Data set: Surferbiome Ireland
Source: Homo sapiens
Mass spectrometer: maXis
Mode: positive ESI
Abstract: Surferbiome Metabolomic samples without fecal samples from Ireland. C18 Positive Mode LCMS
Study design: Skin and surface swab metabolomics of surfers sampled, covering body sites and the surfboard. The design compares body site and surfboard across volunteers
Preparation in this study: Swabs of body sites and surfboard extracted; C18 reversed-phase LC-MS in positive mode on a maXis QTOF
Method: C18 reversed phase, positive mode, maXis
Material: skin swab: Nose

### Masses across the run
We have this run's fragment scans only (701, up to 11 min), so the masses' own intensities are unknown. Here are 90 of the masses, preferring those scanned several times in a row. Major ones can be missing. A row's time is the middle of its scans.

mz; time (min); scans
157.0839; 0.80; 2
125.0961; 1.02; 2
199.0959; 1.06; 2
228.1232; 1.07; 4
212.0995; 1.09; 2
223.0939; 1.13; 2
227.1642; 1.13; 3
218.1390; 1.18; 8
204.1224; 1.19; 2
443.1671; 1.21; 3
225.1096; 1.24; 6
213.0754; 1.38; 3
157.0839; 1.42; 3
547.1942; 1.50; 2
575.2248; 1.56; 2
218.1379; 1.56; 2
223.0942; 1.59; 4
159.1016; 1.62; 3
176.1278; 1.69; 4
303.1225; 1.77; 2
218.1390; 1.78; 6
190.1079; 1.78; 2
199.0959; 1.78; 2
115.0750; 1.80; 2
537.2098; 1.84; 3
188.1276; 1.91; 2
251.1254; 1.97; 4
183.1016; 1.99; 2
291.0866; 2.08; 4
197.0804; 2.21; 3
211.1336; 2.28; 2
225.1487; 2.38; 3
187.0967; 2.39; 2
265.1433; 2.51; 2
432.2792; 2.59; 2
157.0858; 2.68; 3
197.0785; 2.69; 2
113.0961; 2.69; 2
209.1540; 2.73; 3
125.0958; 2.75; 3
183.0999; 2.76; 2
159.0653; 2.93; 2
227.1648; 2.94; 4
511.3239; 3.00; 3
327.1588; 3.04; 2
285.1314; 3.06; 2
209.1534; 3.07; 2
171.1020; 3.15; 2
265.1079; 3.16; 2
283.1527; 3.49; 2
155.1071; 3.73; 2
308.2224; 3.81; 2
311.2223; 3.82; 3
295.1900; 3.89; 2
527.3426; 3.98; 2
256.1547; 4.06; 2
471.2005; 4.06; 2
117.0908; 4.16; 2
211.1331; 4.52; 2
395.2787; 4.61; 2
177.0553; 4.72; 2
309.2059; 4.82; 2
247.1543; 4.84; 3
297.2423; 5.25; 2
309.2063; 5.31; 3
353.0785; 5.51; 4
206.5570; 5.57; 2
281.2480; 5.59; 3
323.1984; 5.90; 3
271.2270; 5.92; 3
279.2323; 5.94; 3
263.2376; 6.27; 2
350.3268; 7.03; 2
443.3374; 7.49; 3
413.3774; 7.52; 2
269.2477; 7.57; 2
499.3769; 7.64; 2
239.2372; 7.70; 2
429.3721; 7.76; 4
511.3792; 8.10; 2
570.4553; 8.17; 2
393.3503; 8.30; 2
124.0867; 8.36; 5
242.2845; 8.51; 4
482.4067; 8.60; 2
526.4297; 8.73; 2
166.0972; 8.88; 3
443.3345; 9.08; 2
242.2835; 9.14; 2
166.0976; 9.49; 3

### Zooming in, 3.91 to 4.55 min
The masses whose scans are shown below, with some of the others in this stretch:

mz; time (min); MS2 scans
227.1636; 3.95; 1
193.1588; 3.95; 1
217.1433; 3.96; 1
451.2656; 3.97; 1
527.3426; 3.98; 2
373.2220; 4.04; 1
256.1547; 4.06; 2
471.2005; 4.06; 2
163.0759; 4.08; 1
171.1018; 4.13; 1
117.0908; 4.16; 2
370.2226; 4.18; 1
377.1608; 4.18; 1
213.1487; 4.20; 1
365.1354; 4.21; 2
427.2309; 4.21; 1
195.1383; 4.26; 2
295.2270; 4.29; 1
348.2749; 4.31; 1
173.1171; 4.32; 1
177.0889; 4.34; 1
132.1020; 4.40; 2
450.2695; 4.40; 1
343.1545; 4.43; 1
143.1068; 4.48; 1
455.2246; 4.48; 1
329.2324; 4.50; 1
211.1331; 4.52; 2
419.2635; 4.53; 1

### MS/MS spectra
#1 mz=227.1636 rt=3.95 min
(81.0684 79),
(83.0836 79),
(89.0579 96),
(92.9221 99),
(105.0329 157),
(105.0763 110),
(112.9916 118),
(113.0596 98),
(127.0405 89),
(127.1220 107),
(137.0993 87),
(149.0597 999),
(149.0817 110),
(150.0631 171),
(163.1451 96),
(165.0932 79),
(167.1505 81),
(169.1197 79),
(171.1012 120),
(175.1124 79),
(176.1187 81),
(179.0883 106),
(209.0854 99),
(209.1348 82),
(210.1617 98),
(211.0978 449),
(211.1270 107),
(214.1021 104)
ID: Ion formula probably C13H23O3+. A better scan would help confirm this. Some main peaks are unassigned, so the spectrum may be mixed.

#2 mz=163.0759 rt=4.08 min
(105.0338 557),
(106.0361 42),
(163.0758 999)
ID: The ion is C10H11O2+.
Fragment ions: 105.0338 = C7H5O+ (loss of C3H6O); 163.0758 = precursor
Ranked candidates: Allyl benzoate, C=CCOC(=O)c1ccccc1 as [M+H]+, p=0.28; Benzoylacetone, CC(=O)CC(=O)c1ccccc1 as [M+H]+, p=0.11; 3-hydroxypropyl benzoate, O=C(OCCCO)c1ccccc1 as [M+H-H2O]+, p=0.06; other, p=0.55

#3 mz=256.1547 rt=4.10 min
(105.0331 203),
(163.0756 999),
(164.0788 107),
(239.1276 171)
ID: The ion is C13H22NO4+.
Fragment ions: 105.0331 = C7H5O+; 163.0756 = C10H11O2+; 239.1276 = C13H19O4+ (loss of NH3)

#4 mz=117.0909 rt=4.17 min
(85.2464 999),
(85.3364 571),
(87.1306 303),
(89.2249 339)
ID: Ion formula probably C6H13O2+. A better scan would help confirm this.

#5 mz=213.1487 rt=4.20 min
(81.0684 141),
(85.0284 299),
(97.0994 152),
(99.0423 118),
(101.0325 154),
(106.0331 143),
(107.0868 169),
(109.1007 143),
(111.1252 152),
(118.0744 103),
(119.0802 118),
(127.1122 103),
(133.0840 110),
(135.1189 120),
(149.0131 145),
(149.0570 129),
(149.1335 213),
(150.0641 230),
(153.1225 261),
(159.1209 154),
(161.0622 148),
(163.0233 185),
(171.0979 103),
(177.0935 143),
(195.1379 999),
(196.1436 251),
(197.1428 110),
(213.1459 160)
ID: The ion is C12H21O3+. Some main peaks are unassigned, so the spectrum may be mixed.

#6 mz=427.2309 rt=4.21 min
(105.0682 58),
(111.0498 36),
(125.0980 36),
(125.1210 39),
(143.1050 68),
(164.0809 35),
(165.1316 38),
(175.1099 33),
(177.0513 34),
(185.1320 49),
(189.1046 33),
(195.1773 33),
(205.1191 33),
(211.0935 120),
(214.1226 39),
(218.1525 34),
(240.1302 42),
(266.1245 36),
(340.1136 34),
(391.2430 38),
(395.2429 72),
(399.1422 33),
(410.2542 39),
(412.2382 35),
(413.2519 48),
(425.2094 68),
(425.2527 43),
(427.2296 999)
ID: The ion is C20H36NaO8+. This ion alone may not settle the call.

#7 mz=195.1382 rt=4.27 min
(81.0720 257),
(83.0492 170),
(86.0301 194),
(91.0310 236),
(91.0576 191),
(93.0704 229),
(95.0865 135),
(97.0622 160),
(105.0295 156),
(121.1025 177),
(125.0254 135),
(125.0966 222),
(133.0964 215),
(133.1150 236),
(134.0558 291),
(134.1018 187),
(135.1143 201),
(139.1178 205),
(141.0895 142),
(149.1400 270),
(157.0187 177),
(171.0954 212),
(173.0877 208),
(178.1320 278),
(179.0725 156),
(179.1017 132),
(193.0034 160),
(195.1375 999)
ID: The ion is C12H19O2+. Some main peaks are unassigned, so the spectrum may be mixed.

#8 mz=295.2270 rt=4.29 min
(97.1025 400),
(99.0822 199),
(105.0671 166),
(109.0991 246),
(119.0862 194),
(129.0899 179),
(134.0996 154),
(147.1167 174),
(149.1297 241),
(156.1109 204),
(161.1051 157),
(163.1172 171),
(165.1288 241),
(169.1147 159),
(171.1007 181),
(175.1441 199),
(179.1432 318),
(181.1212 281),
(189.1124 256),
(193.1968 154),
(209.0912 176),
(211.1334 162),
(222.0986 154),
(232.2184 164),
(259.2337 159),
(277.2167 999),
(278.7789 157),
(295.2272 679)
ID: The ion is C18H31O3+.

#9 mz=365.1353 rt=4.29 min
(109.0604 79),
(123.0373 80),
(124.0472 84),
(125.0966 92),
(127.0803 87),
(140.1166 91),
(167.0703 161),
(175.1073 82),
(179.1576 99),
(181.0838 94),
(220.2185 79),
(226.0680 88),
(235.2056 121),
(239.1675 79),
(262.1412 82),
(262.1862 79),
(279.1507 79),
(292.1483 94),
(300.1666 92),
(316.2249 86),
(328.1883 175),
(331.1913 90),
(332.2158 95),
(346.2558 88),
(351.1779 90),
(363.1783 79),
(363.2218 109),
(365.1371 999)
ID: Ion formula probably C20H22NaO5+. This ion alone may not settle the call.

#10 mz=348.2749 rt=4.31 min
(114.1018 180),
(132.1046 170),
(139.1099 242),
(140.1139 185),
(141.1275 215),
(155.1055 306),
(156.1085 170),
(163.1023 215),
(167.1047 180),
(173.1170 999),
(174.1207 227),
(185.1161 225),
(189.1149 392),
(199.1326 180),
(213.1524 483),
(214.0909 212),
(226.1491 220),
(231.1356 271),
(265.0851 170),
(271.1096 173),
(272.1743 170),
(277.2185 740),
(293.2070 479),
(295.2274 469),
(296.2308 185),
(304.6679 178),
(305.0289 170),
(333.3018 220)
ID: Ion formula probably C18H38NO5+. Some main peaks are unassigned, so the spectrum may be mixed.

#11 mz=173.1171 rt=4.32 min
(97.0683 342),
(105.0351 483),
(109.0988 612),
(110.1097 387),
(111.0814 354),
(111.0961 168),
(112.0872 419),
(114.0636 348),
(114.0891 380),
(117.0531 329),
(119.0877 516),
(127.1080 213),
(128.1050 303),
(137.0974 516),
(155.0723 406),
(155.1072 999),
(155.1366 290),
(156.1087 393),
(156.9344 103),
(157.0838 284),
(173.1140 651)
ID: Losses from the precursor: H2O to 155.1072, C4H8 to 117.0531. Fragments with one fitting formula: 155.1072 C9H15O2+, 111.0814 C7H11O+.

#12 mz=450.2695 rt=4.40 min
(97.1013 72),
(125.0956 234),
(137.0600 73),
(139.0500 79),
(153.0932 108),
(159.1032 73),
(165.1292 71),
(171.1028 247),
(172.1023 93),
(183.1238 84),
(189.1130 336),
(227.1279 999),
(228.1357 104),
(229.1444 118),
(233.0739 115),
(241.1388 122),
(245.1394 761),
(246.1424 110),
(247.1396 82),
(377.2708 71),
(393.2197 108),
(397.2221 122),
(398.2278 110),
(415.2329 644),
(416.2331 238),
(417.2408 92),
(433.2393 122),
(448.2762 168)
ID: Ion formula probably C21H40NO9+.
Fragment ions: 97.1013 = C7H13+; 125.0956 = C8H13O+; 137.0600 = C8H9O2+; 189.1130 = C9H17O4+; 227.1279 = C12H19O4+; 229.1444 = C12H21O4+; 245.1394 = C12H21O5+; 397.2221 = C21H33O7+ (loss of 2 H2O + NH3); 398.2278 = C21H34O7+•; 415.2329 = C21H35O8+ (loss of H2O + NH3)

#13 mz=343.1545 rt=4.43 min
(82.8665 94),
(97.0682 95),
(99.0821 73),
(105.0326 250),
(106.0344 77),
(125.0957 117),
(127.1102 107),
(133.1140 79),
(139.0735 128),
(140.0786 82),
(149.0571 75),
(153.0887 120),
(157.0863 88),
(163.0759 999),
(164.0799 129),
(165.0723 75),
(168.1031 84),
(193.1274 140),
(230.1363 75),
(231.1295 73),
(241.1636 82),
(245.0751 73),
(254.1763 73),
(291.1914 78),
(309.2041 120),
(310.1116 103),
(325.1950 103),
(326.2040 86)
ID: [M+H]+ of C20H22O5; probably Di(propylene glycol) dibenzoate, CC(COCC(C)OC(=O)c1ccccc1)OC(=O)c1ccccc1 or a near isomer.
Fragment ions: 105.0326 = C7H5O+; 125.0957 = C8H13O+; 157.0863 = C8H13O3+ (loss of C12H10O2); 163.0759 = C10H11O2+ (loss of C10H12O3)
Ranked candidates for C20H22O5 [M+H]+: Di(propylene glycol) dibenzoate, CC(COCC(C)OC(=O)c1ccccc1)OC(=O)c1ccccc1, p=0.43; 3-(3-benzoyloxypropoxy)propyl benzoate, O=C(OCCCOCCCOC(=O)c1ccccc1)c1ccccc1, p=0.09; 2-(2-benzoyloxypropoxy)propyl benzoate, CC(COC(=O)c1ccccc1)OCC(C)OC(=O)c1ccccc1, p=0.05; other, p=0.43

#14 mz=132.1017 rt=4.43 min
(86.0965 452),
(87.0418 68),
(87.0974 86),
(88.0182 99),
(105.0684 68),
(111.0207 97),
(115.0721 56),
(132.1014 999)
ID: The ion is C6H14NO2+. A better scan would help confirm this.

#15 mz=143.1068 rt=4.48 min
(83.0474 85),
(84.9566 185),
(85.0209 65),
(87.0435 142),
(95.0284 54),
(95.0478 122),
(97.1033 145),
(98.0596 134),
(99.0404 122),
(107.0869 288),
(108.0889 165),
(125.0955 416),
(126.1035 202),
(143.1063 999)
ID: Ion C8H15O2+, likely [M+H]+ of C8H14O2; structure open.

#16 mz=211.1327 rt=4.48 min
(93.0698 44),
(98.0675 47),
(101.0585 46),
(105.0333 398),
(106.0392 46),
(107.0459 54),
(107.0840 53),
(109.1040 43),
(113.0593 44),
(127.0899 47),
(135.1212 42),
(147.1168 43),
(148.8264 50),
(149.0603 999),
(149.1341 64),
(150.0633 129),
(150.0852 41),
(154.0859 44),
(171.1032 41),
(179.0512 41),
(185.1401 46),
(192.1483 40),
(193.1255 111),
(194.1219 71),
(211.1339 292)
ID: The ion is C12H19O3+.
Fragment ions: 93.0698 = C7H9+ (loss of C5H10O3); 105.0333 = C7H5O+; 113.0593 = C6H9O2+ (loss of C6H10O); 147.1168 = C11H15+ (loss of CH2O2 + H2O); 149.0603 = C9H9O2+; 211.1339 = precursor

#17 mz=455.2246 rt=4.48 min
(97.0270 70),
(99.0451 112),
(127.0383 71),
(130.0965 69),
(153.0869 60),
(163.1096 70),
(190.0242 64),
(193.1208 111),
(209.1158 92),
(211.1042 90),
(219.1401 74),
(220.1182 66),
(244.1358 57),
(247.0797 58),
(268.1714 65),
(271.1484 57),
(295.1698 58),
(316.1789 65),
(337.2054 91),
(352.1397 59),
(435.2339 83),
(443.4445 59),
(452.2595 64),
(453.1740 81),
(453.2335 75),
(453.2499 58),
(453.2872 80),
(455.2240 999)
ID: Ion formula probably C21H36NaO9+. This ion alone may not settle the call.

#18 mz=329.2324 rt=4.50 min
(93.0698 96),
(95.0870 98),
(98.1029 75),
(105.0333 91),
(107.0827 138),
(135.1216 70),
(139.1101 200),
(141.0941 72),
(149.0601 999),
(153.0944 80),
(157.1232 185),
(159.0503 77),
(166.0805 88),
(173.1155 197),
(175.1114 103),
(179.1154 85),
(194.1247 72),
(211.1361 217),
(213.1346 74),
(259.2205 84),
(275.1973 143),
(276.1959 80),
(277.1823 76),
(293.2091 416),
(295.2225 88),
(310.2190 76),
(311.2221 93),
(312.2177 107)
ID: The ion is C18H33O5+. A better scan would help confirm this.

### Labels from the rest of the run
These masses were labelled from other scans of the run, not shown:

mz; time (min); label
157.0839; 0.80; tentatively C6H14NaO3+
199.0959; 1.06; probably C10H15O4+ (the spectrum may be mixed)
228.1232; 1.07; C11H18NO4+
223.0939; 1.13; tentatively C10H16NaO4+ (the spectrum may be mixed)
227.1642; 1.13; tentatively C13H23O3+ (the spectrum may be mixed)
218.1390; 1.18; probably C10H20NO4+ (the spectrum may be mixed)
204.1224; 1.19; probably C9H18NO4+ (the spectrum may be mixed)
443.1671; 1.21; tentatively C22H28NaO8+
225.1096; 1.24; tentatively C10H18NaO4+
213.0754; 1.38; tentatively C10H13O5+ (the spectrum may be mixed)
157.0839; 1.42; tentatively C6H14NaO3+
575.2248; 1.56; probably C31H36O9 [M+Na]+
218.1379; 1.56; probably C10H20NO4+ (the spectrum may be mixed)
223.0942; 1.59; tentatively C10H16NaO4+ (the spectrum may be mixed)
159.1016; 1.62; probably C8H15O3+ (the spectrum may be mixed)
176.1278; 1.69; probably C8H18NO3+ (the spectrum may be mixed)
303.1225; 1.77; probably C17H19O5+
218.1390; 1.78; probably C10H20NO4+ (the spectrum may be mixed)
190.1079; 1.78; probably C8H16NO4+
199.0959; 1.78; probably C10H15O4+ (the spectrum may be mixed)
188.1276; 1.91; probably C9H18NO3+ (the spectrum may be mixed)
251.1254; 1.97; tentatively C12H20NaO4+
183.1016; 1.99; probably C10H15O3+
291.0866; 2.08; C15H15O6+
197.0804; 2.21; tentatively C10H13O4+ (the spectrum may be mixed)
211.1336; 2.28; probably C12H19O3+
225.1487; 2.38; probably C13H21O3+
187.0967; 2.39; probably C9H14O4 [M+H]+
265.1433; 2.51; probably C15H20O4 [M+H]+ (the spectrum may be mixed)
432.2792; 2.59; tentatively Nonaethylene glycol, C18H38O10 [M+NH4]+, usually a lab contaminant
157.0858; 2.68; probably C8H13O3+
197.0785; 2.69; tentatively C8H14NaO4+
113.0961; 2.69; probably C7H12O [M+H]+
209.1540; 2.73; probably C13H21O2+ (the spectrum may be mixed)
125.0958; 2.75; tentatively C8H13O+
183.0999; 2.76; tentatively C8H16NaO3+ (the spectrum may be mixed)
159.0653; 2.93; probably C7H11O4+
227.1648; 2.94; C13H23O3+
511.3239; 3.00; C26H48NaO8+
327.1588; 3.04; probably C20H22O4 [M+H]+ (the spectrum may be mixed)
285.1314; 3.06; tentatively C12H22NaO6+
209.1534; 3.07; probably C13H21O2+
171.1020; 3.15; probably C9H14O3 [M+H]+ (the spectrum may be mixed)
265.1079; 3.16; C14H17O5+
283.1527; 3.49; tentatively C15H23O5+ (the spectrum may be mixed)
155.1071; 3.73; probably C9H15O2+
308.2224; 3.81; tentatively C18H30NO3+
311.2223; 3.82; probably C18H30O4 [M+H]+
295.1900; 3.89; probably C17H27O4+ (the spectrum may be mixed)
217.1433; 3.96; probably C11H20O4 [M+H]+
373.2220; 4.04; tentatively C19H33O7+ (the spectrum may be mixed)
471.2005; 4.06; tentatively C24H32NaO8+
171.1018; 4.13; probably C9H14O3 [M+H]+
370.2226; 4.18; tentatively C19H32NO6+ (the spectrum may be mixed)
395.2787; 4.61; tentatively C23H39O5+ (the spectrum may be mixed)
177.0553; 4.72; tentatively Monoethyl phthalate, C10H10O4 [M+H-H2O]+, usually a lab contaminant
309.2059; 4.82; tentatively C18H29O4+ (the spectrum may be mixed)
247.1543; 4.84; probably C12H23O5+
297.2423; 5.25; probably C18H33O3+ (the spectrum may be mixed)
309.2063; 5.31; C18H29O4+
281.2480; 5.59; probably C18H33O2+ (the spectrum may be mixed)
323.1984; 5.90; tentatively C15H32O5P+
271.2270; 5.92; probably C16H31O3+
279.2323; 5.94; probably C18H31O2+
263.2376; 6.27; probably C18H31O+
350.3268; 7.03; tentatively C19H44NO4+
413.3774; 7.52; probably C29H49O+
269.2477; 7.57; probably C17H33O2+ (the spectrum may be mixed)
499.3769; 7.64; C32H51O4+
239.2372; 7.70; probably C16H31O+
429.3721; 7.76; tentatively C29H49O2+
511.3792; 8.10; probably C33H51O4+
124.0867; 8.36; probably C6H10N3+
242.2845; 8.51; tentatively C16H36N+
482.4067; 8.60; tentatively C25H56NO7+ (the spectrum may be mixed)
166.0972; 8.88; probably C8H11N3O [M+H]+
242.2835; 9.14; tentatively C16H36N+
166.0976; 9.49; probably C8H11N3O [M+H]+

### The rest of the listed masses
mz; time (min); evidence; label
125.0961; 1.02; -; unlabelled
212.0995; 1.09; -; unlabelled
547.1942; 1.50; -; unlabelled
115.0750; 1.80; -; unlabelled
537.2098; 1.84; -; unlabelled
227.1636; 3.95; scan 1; tentatively C13H23O3+ (the spectrum may be mixed)
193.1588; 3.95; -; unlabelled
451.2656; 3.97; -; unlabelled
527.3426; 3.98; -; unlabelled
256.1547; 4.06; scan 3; C13H22NO4+
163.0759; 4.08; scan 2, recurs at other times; C10H11O2+ (perhaps background, or a peak's tail)
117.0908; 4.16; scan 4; tentatively C6H13O2+
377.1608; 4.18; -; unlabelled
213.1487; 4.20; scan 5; probably C12H21O3+ (the spectrum may be mixed)
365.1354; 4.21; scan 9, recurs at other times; tentatively C20H22NaO5+ (perhaps background, or a peak's tail)
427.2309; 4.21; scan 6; probably C20H36NaO8+
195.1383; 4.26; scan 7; probably C12H19O2+ (the spectrum may be mixed)
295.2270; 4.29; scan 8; probably C18H31O3+
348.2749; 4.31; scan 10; tentatively C18H38NO5+ (the spectrum may be mixed)
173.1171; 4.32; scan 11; unlabelled
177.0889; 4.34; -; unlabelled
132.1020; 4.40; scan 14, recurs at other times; probably C6H14NO2+ (perhaps background, or a peak's tail)
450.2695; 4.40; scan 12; tentatively C21H40NO9+
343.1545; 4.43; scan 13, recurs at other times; likely Di(propylene glycol) dibenzoate or an isomer, C20H22O5 [M+H]+, usually a lab contaminant (perhaps background, or a peak's tail)
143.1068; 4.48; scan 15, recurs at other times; probably C8H14O2 [M+H]+ (perhaps background, or a peak's tail)
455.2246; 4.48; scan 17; tentatively C21H36NaO9+
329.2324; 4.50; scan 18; probably C18H33O5+
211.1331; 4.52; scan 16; C12H19O3+
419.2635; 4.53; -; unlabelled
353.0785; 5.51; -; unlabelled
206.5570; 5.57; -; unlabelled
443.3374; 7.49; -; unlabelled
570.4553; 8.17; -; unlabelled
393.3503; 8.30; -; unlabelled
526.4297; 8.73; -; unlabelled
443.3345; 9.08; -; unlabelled